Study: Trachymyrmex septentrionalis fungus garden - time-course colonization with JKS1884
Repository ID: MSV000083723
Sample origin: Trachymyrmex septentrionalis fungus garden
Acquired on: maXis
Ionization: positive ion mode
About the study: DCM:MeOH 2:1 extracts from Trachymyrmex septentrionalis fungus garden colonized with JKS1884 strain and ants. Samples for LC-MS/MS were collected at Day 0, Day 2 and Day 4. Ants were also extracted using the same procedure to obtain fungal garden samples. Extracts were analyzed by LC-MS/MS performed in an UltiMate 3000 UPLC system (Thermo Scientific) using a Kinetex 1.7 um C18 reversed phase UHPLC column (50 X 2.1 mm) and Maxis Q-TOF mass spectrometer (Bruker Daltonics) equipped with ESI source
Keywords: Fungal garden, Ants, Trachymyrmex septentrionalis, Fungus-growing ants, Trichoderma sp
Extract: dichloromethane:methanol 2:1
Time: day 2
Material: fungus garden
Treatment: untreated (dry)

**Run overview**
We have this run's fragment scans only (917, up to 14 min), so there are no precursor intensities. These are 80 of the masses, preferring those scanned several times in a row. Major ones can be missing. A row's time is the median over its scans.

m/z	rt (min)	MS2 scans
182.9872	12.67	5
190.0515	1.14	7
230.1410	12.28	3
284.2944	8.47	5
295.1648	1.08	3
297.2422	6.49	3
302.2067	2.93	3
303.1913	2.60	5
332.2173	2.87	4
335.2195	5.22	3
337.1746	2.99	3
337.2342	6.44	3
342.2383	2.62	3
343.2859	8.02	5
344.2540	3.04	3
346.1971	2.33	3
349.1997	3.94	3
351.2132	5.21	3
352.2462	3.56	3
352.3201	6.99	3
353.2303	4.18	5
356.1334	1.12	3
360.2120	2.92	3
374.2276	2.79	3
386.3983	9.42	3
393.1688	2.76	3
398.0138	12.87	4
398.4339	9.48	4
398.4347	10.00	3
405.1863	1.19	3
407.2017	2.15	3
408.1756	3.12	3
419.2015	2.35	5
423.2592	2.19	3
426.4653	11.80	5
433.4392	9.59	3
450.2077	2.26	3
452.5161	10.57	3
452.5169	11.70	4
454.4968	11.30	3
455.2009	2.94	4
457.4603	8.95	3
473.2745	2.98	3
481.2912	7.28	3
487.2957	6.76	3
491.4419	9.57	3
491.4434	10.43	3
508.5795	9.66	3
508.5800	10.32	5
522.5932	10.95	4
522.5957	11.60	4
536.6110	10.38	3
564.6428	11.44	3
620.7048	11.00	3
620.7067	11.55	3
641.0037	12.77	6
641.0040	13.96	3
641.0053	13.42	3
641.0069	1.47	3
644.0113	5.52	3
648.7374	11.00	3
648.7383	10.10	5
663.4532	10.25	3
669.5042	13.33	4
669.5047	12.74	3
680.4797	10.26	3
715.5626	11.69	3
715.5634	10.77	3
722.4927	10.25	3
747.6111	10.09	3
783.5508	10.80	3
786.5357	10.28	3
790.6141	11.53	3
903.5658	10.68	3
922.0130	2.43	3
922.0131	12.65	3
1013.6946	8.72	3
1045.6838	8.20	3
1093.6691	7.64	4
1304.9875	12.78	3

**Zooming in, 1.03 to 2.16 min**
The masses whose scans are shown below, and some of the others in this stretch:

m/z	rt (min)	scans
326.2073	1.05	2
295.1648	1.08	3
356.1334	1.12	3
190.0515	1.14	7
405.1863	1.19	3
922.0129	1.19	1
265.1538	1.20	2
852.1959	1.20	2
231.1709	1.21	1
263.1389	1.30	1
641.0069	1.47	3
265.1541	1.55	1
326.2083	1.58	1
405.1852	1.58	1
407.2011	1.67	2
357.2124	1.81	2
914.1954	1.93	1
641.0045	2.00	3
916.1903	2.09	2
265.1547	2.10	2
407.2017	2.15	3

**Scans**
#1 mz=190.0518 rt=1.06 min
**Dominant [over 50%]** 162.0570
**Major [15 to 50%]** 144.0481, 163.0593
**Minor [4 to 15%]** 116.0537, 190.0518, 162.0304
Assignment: Tentative composition C7H12NO3S+. This spectrum alone may not be enough to confirm it.

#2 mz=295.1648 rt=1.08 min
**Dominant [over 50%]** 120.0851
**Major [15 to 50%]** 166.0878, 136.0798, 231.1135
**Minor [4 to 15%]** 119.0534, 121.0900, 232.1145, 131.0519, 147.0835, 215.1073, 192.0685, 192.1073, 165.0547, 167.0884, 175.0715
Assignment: Composition C15H23N2O4+; not identified further. A better scan would help confirm this. Some main peaks are unassigned, so the spectrum may be mixed.

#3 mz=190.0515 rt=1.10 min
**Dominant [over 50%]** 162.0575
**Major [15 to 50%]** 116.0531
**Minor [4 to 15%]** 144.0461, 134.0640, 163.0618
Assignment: Tentative composition C7H12NO3S+. A better scan would help confirm this.

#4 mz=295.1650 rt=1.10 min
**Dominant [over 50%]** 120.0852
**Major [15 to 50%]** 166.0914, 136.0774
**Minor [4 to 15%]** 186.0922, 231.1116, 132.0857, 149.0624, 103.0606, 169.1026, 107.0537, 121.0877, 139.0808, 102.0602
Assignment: Composition C15H23N2O4+; not identified further. A better scan would help confirm this. Some main peaks are unassigned, so the spectrum may be mixed.

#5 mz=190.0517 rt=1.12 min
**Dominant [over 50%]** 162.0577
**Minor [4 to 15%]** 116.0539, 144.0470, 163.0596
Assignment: Composition C7H12NO3S+; not identified further. A better scan would help confirm this.

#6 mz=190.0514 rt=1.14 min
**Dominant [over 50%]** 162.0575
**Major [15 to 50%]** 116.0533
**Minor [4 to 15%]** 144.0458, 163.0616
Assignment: Tentative composition C7H12NO3S+. This spectrum alone may not be enough to confirm it.

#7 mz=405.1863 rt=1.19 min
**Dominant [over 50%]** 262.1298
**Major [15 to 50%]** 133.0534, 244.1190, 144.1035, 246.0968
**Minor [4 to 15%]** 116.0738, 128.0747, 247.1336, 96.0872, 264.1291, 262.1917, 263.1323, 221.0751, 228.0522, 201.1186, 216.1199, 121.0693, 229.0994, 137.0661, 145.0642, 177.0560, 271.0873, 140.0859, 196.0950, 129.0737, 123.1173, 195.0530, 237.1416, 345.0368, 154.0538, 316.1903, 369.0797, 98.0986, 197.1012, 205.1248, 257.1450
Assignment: Low-mass fragments fit 144.1035 C7H14NO2+, 123.1173 C9H15+.

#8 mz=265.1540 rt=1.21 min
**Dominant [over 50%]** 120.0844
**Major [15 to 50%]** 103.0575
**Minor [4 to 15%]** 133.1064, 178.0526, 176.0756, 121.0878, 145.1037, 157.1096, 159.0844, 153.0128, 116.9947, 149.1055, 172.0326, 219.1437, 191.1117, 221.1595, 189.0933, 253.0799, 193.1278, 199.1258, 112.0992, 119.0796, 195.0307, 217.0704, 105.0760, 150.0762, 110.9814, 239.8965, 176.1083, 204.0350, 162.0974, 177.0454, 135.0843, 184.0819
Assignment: Likely formula C14H20N2O3 ([M+H]+, ion C14H21N2O3+). Some main peaks are unassigned, so the spectrum may be mixed.

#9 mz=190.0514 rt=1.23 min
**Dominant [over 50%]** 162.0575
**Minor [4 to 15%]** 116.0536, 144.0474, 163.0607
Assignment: Composition C7H12NO3S+; not identified further. A better scan would help confirm this.

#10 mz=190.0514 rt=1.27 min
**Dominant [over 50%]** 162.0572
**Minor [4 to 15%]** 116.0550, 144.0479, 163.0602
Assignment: Tentative composition C7H12NO3S+. A better scan would help confirm this.

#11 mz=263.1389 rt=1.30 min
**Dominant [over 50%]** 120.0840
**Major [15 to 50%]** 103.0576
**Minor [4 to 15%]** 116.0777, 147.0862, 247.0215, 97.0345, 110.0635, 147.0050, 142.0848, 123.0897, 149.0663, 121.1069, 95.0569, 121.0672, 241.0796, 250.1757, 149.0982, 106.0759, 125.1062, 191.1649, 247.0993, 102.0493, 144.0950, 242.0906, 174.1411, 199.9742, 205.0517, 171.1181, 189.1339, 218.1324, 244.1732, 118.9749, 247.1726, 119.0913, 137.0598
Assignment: Likely formula C14H18N2O3 ([M+H]+, ion C14H19N2O3+). Some main peaks are unassigned, so the spectrum may be mixed.

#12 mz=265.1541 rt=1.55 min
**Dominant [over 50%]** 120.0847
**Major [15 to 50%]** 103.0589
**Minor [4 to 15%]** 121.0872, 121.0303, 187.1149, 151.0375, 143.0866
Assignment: Likely formula C14H20N2O3 ([M+H]+, ion C14H21N2O3+). Some main peaks are unassigned, so the spectrum may be mixed.

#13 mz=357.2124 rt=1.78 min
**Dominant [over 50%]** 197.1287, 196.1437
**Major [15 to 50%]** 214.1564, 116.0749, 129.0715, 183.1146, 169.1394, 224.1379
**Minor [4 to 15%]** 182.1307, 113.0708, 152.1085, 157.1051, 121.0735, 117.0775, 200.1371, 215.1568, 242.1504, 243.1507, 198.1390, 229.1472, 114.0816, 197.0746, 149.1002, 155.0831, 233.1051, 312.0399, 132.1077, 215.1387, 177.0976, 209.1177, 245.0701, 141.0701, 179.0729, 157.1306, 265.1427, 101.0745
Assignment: Likely formula C16H28N4O5 ([M+H]+, ion C16H29N4O5+). (p = 0.75).
Fragment ions: m/z 243.1507 C15H19N2O+; m/z 242.1504 C11H20N3O3+; m/z 215.1387 C10H19N2O3+; m/z 214.1564 C10H20N3O2+; m/z 209.1177 C12H17O3+; m/z 197.1287 C10H17N2O2+; m/z 183.1146 C9H15N2O2+; m/z 182.1307 C9H16N3O+; m/z 155.0831 C7H11N2O2+; m/z 152.1085 C9H14NO+; m/z 141.0701 C11H9+; m/z 129.0715 C10H9+; m/z 113.0708 C5H9N2O+
Possible structures for C16H28N4O5 [M+H]+ (probability): 0.14 Leu-Gln-Pro, CC(C)CC(N)C(=O)NC(CCC(N)=O)C(=O)N1CCCC1C(=O)O; 0.13 Gln-Leu-Pro, CC(C)CC(NC(=O)C(N)CCC(N)=O)C(=O)N1CCCC1C(=O)O; 0.08 Gln-Ile-Pro, CCC(C)C(NC(=O)C(N)CCC(N)=O)C(=O)N1CCCC1C(=O)O; 0.05 Ile-Gln-Pro, CCC(C)C(N)C(=O)NC(CCC(N)=O)C(=O)N1CCCC1C(=O)O; 0.60 something else

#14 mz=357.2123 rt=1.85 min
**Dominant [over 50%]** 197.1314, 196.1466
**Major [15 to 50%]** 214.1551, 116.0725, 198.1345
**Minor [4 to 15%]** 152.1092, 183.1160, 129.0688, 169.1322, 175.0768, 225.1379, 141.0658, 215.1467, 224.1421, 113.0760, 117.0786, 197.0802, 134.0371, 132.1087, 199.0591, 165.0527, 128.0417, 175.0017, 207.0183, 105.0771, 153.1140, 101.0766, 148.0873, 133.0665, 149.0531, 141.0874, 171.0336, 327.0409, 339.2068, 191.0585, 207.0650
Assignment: Tentative composition C16H29N4O5+. A better scan would help confirm this.

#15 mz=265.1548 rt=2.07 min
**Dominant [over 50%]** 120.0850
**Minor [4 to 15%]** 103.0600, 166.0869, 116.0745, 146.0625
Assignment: Likely formula C14H20N2O3 ([M+H]+, ion C14H21N2O3+). Some main peaks are unassigned, so the spectrum may be mixed.

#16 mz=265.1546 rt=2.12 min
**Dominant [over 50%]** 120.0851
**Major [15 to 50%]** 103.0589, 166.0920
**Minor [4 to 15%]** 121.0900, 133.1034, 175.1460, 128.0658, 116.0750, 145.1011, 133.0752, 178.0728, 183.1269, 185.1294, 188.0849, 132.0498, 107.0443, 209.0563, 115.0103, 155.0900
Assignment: Likely formula C14H20N2O3 ([M+H]+, ion C14H21N2O3+). Some main peaks are unassigned, so the spectrum may be mixed.

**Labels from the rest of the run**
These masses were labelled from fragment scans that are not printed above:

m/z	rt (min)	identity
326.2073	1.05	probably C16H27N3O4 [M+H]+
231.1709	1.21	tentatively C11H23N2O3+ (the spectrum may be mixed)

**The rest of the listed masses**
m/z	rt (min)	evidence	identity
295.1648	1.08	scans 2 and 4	probably C15H23N2O4+ (the spectrum may be mixed)
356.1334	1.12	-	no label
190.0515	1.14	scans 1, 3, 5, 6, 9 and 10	tentatively C7H12NO3S+
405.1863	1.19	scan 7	no label
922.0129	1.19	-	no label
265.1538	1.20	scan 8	probably C14H20N2O3 [M+H]+ (the spectrum may be mixed)
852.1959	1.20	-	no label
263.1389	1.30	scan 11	probably C14H18N2O3 [M+H]+ (the spectrum may be mixed)
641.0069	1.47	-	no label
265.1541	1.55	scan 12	probably C14H20N2O3 [M+H]+ (the spectrum may be mixed)
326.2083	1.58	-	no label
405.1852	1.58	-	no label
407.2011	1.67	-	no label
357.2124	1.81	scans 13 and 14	probably C16H28N4O5 [M+H]+
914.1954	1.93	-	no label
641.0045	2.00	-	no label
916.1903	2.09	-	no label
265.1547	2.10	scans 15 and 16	probably C14H20N2O3 [M+H]+ (the spectrum may be mixed)
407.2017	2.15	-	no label